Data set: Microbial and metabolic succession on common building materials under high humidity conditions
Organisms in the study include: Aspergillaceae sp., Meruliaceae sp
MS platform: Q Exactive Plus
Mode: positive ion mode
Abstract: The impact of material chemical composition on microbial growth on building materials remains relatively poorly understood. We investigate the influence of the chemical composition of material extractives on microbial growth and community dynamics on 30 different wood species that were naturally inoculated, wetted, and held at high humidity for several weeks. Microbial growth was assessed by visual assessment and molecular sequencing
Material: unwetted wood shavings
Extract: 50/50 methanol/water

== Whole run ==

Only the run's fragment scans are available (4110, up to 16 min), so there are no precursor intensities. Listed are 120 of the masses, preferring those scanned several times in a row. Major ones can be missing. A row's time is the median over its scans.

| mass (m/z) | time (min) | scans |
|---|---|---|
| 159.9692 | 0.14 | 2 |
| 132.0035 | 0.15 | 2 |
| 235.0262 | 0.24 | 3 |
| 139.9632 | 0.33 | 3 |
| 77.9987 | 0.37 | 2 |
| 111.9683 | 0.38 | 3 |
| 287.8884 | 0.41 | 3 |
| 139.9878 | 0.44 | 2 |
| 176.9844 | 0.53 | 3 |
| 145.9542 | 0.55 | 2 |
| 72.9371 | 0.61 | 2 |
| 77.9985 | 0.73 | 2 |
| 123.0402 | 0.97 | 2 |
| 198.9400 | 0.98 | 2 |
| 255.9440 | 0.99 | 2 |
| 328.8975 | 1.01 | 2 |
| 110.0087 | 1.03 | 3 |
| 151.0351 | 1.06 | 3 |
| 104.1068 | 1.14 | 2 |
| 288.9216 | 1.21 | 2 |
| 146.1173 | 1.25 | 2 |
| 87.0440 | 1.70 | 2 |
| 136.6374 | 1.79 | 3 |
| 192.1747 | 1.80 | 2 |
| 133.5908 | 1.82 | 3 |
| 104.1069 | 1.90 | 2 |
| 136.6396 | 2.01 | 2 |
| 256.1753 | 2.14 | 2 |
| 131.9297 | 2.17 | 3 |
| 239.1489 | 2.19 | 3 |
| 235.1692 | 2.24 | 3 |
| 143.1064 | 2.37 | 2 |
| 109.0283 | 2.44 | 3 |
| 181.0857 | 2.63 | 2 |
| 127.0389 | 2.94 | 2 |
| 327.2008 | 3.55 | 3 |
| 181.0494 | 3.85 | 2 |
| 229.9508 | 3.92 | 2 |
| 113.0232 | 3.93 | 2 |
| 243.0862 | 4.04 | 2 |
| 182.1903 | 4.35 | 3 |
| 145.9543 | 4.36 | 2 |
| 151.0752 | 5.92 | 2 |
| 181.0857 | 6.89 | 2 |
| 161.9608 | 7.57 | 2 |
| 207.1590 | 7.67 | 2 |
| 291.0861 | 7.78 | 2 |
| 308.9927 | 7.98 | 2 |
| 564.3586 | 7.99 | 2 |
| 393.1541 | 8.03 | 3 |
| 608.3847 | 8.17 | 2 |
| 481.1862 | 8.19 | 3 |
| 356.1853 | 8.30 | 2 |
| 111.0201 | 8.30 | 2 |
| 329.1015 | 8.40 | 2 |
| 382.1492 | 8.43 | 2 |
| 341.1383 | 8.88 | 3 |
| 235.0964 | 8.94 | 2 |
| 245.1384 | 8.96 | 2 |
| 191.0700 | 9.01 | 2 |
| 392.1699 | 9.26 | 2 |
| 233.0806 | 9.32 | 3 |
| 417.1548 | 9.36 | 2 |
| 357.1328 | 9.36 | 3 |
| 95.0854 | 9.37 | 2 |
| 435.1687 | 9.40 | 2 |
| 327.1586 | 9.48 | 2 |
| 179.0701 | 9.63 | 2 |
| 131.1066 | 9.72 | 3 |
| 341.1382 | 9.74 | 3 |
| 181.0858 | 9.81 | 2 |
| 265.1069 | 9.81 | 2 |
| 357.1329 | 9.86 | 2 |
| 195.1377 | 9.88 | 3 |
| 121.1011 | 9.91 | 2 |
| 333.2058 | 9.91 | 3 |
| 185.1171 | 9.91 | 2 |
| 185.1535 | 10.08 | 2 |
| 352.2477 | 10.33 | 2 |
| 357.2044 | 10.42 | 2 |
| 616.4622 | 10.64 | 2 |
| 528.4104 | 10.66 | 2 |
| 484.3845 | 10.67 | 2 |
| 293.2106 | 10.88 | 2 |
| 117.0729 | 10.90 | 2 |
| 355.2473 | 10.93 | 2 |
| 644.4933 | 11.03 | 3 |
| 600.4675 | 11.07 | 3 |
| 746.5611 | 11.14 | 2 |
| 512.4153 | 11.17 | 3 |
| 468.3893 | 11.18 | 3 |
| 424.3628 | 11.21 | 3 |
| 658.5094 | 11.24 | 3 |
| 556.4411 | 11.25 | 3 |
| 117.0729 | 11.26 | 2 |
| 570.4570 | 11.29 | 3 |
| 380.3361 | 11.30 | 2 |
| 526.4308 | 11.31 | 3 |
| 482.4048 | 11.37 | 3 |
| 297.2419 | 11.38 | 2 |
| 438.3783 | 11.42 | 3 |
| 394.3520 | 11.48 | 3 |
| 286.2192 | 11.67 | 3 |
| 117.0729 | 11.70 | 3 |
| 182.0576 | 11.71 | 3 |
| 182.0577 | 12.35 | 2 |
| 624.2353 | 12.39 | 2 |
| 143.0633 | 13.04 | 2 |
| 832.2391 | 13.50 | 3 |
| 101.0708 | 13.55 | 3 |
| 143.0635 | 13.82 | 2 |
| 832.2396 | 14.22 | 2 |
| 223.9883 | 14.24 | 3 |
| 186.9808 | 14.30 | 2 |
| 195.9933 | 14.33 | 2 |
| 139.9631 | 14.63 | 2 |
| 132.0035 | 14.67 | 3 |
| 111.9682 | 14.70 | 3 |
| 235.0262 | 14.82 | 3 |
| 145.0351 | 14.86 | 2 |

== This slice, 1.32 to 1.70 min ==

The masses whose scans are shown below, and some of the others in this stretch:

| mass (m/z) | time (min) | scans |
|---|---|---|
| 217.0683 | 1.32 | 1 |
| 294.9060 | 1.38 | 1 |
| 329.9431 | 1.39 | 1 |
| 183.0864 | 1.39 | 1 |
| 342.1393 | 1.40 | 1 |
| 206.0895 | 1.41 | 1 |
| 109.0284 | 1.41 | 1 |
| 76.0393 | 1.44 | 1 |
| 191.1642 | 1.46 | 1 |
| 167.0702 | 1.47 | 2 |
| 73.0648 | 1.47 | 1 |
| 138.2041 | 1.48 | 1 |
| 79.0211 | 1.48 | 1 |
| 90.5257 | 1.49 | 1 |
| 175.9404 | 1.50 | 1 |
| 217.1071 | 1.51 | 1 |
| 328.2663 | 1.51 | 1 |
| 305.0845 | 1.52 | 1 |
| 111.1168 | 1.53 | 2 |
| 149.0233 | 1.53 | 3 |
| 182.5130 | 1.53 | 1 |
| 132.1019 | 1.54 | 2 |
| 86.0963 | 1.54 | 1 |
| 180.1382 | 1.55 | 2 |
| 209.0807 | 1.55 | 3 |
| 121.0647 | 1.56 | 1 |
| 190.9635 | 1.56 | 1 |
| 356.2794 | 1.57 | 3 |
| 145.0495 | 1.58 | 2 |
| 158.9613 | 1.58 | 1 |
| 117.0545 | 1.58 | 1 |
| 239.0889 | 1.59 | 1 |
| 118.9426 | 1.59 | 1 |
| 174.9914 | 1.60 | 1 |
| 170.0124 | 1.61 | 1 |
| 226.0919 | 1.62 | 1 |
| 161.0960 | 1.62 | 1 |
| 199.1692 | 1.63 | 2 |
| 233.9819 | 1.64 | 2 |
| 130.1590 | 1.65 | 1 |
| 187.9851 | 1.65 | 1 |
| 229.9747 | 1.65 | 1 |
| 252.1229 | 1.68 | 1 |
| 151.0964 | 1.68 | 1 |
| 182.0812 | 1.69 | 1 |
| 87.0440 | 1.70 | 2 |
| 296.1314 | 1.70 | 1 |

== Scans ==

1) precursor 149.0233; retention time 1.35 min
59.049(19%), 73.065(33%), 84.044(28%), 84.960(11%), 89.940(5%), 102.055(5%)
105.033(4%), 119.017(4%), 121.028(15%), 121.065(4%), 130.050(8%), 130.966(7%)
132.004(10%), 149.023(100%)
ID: Ion formula probably C8H5O3+. A better scan would help confirm this.

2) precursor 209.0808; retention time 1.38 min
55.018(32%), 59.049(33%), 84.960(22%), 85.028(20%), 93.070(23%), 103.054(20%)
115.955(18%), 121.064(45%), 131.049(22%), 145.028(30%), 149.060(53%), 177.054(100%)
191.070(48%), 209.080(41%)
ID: Composition C11H13O4+; not identified further. Confidence 1.00. Class: Phenols.
Annotated peaks:
m/z 55.018 C3H3O+
m/z 59.049 C3H7O+
m/z 85.028 C4H5O2+
m/z 93.070 C7H9+
m/z 103.054 C8H7+
m/z 121.064 C8H9O+ loss of C3H4O3
m/z 131.049 C9H7O+ loss of C2H6O3
m/z 145.028 C9H5O2+
m/z 149.060 C9H9O2+ loss of C2H4O2
m/z 177.054 C10H9O3+ loss of CH4O
m/z 191.070 C11H11O3+ loss of H2O
m/z 209.080 C11H13O4+ (precursor)

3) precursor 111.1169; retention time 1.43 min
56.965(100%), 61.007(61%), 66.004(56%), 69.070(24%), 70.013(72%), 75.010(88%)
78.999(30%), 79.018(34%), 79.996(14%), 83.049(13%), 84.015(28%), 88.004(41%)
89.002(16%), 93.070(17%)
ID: Ion formula probably C8H15+. This ion alone may not settle the call. Some main peaks are unassigned, so the spectrum may be mixed.

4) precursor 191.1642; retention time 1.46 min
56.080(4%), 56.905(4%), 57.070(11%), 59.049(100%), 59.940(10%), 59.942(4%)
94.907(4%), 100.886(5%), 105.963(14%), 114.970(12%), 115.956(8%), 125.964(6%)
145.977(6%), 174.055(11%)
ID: Likely formula C10H22O3 ([M+H]+, ion C10H23O3+). Confidence 0.88. Class: Organooxygen compounds. A better scan would help confirm this.
Chance of each structure for C10H22O3 [M+H]+:
1-(1-butoxypropan-2-yloxy)propan-2-ol, CCCCOCC(C)OCC(C)O: 7%
3-(3-butoxypropoxy)propan-1-ol, CCCCOCCCOCCCO (in silico): 6%
something else: 87%
Annotated peaks:
m/z 57.070 C4H9+
m/z 59.049 C3H7O+

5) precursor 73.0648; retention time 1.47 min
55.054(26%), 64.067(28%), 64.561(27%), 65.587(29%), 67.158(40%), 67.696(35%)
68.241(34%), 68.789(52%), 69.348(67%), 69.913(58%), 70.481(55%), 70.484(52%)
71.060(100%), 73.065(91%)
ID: Ion formula probably C4H9O+. Possibly formed in the source.

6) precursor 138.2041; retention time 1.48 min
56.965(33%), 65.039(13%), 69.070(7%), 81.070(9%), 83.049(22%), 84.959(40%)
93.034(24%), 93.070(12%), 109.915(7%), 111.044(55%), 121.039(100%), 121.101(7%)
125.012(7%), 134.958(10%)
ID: Unassigned.

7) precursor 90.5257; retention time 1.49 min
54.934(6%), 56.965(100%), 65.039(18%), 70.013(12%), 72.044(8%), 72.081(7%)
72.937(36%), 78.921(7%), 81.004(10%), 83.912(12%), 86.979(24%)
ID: Unassigned.

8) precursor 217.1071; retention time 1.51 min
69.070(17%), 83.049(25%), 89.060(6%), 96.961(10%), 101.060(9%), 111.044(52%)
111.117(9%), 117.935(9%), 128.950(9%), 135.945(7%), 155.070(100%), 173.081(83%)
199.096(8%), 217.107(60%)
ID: Tentatively Lactone G (AA-DEG), O=C1CCCCC(=O)OCCOCCO1 (C10H16O5, [M+H]+). Confidence 0.60.
Chance of each structure for C10H16O5 [M+H]+:
Lactone G (AA-DEG), O=C1CCCCC(=O)OCCOCCO1: 60%
something else: 40%
Annotated peaks:
m/z 69.070 C5H9+
m/z 83.049 C5H7O+
m/z 89.060 C4H9O2+
m/z 101.060 C5H9O2+
m/z 111.044 C6H7O2+
m/z 111.117 C8H15+
m/z 155.070 C8H11O3+ loss of C2H6O2
m/z 173.081 C8H13O4+ loss of C2H4O
m/z 199.096 C10H15O4+ loss of H2O
m/z 217.107 C10H17O5+ (precursor)

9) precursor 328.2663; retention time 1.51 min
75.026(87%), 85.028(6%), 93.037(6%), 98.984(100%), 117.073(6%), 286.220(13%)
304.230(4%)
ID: Neutral losses: C3H6 to 286.220. Low-mass fragments fit 85.028 C4H5O2+.

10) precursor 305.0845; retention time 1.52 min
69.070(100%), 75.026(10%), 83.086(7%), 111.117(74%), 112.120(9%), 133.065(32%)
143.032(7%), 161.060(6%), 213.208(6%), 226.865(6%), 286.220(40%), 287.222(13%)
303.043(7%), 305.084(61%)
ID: Low-mass fragments fit 83.086 C6H11+, 69.070 C5H9+.

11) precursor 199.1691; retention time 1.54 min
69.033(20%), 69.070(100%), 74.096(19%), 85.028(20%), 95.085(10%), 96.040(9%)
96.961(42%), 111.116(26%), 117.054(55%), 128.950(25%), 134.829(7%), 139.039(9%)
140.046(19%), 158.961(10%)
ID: Composition C12H23O2+; not identified further. Confidence 0.98.
Chance of each structure for C12H22O2 [M+H]+:
Citronellyl acetate, CC(=O)OCCC(C)CCC=C(C)C: 21%
Citronellyloxyacetaldehyde, CC(C)=CCCC(C)CCOCC=O: 7%
something else: 72%
Annotated peaks:
m/z 69.033 C4H5O+
m/z 69.070 C5H9+
m/z 85.028 C4H5O2+
m/z 95.085 C7H11+
m/z 111.116 C8H15+ loss of C4H8O2

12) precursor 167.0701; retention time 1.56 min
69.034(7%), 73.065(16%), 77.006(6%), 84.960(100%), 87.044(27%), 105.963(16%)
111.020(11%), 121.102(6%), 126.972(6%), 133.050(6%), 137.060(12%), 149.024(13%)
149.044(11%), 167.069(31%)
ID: Likely formula C9H10O3 ([M+H]+, ion C9H11O3+). Some main peaks are unassigned, so the spectrum may be mixed.

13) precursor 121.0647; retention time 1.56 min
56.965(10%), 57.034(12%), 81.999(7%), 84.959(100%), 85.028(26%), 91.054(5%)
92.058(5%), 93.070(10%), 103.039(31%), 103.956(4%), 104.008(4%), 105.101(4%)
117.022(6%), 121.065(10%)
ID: Ion formula probably C8H9O+. Possibly formed in the source. Some main peaks are unassigned, so the spectrum may be mixed.

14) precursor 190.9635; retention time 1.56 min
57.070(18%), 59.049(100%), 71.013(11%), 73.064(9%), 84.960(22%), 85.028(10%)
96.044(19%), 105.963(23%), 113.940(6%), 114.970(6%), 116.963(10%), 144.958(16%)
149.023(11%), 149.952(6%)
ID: Neutral losses: CH2O2 to 144.958, C2H2O3 to 116.963. Low-mass fragments fit 71.013 C3H3O2+.

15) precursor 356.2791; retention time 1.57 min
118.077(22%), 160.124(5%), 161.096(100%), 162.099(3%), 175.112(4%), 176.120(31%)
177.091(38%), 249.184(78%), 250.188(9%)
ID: Tentatively 1,4-bis(2-tert-butylperoxypropan-2-yl)benzene, CC(C)(C)OOC(C)(C)c1ccc(C(C)(C)OOC(C)(C)C)cc1 (C20H34O4, [M+NH4]+). Confidence 0.57.
Chance of each structure for C20H34O4 [M+NH4]+:
1,4-bis(2-tert-butylperoxypropan-2-yl)benzene, CC(C)(C)OOC(C)(C)c1ccc(C(C)(C)OOC(C)(C)C)cc1: 57%
something else: 43%
Annotated peaks:
m/z 118.077 C9H10+•
m/z 161.096 C11H13O+
m/z 176.120 C12H16O+•
m/z 177.091 C11H13O2+

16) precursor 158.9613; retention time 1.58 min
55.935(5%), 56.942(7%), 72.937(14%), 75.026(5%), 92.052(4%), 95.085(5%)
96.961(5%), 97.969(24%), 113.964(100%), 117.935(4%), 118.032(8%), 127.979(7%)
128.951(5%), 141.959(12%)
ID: Reads as inorganic or metal-containing ion. Confidence 0.80.

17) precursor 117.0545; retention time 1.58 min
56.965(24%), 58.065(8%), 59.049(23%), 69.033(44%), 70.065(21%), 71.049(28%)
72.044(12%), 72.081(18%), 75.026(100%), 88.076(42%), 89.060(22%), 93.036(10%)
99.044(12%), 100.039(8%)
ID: Neutral losses: H2O to 99.044, CO to 89.060, CH2O2 to 71.049. Low-mass fragments fit 89.060 C4H9O2+, 72.044 C3H6NO+, 59.049 C3H7O+.

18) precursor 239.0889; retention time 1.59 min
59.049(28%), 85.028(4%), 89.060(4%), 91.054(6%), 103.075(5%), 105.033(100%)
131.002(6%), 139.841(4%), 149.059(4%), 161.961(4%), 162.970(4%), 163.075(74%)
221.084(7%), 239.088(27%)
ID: Composition C10H16NaO5+; not identified further. This ion alone may not settle the call. Confidence 0.90.
Annotated peaks:
m/z 59.049 C3H7O+
m/z 85.028 C4H5O2+
m/z 91.054 C7H7+
m/z 103.075 C5H11O2+
m/z 105.033 C7H5O+
m/z 149.059 C9H9O2+
m/z 163.075 C10H11O2+
m/z 239.088 C10H16NaO5+ (precursor)

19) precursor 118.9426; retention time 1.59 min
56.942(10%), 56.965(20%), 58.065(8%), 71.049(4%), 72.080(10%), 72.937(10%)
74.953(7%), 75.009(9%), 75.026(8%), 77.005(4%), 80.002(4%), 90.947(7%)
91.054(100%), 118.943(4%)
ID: Unknown.

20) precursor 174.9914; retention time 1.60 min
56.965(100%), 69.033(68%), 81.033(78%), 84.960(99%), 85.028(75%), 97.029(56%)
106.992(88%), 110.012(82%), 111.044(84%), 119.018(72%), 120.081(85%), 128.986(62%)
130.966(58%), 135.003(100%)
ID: Neutral losses: CH2O2 to 128.986.

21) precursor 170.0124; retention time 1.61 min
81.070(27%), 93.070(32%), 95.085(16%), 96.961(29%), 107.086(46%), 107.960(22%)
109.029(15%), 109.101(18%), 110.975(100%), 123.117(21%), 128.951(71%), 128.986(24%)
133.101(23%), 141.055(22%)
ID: Low-mass fragments fit 109.029 C6H5O2+.

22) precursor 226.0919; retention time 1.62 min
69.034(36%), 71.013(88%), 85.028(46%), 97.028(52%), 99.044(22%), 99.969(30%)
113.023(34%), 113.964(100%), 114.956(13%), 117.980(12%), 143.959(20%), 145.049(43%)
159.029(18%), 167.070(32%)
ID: Likely formula C7H12O7 ([M+NH4]+, ion C7H16NO7+). Confidence 0.97.
Annotated peaks:
m/z 69.034 C4H5O+
m/z 71.013 C3H3O2+
m/z 85.028 C4H5O2+
m/z 97.028 C5H5O2+
m/z 99.044 C5H7O2+
m/z 113.023 C5H5O3+
m/z 145.049 C6H9O4+
m/z 159.029 C6H7O5+

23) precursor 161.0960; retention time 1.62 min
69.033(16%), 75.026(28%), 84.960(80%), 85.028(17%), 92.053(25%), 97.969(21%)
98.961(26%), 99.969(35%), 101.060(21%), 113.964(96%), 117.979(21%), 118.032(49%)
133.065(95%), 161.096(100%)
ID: Composition C11H13O+; not identified further. This ion alone may not settle the call. Some main peaks are unassigned, so the spectrum may be mixed.

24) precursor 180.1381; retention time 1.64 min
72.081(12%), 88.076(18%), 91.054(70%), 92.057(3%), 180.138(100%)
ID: Composition C11H18NO+; not identified further. Confidence 1.00. Class: Benzene and substituted derivatives.
Annotated peaks:
m/z 72.081 C4H10N+
m/z 88.076 C4H10NO+ loss of C7H8
m/z 91.054 C7H7+ loss of C4H11NO
m/z 180.138 C11H18NO+ (precursor)

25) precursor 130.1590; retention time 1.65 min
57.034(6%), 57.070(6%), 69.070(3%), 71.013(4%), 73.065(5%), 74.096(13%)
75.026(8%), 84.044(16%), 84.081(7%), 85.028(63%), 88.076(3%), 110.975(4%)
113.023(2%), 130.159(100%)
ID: Ion formula probably C8H20N+.

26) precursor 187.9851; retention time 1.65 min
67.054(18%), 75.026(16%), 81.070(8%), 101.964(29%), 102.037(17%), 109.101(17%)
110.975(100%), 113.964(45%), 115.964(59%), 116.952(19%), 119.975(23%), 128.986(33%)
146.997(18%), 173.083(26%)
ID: No confident match or formula.

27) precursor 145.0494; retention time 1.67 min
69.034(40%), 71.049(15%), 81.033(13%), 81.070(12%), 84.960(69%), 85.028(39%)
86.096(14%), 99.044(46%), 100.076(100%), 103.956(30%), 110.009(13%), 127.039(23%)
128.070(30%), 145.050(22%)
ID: Neutral losses: H2O to 127.039, CH2O2 to 99.044, C2H4O2 to 85.028, C2H2O3 to 71.049. Low-mass fragments fit 127.039 C6H7O3+, 85.028 C4H5O2+, 69.034 C4H5O+.

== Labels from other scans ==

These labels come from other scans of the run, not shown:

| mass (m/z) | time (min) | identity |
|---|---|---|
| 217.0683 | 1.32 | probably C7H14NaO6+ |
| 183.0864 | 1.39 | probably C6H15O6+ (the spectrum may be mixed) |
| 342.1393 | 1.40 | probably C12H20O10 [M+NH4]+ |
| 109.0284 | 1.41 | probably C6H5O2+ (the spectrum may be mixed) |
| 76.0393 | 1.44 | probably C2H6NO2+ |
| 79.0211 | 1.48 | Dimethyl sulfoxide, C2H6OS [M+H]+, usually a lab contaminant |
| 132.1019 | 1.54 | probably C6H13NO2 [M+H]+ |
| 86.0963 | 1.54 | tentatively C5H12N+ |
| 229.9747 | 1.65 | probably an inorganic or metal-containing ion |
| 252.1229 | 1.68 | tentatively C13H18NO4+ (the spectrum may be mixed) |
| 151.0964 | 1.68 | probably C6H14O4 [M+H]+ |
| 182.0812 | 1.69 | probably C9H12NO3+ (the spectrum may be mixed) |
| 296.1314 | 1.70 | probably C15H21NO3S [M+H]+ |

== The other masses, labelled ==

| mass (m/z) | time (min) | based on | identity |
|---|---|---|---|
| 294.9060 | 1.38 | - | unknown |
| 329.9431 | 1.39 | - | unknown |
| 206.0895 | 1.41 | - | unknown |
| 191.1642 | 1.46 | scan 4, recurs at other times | probably C10H22O3 [M+H]+ (perhaps background, or a peak's tail) |
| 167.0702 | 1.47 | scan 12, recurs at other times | probably C9H10O3 [M+H]+ (the spectrum may be mixed) (perhaps background, or a peak's tail) |
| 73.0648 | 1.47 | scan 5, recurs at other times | tentatively C4H9O+ (perhaps background, or a peak's tail) |
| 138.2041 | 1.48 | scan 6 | unknown |
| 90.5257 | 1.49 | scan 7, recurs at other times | unknown (perhaps background, or a peak's tail) |
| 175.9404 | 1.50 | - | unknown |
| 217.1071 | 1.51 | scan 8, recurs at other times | tentatively Lactone G (AA-DEG), C10H16O5 [M+H]+, usually a lab contaminant (perhaps background, or a peak's tail) |
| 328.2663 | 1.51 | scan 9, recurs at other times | unknown (perhaps background, or a peak's tail) |
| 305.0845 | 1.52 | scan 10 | unknown |
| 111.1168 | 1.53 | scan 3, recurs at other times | tentatively C8H15+ (the spectrum may be mixed) (perhaps background, or a peak's tail) |
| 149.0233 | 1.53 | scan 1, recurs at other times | tentatively C8H5O3+ (perhaps background, or a peak's tail) |
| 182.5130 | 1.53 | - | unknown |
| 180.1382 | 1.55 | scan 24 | C11H18NO+ |
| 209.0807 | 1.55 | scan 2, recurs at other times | C11H13O4+ (perhaps background, or a peak's tail) |
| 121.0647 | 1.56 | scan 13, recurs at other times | tentatively C8H9O+ (the spectrum may be mixed) (perhaps background, or a peak's tail) |
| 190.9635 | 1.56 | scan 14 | unknown |
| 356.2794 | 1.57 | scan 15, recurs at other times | tentatively 1,4-bis(2-tert-butylperoxypropan-2-yl)benzene, C20H34O4 [M+NH4]+, usually a lab contaminant (perhaps background, or a peak's tail) |
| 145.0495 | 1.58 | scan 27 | unknown |
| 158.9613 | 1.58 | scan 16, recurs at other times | probably an inorganic or metal-containing ion (perhaps background, or a peak's tail) |
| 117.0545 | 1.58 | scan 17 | unknown |
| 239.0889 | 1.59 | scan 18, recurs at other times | probably C10H16NaO5+ (perhaps background, or a peak's tail) |
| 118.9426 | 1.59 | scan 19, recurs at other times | unknown (perhaps background, or a peak's tail) |
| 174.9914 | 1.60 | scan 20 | unknown |
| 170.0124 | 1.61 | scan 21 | unknown |
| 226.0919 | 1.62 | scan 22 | probably C7H12O7 [M+NH4]+ |
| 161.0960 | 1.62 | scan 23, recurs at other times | probably C11H13O+ (the spectrum may be mixed) (perhaps background, or a peak's tail) |
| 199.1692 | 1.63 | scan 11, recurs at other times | C12H23O2+ (perhaps background, or a peak's tail) |
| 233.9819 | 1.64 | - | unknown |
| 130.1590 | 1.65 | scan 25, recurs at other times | tentatively C8H20N+ (perhaps background, or a peak's tail) |
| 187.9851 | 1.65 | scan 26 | unknown |
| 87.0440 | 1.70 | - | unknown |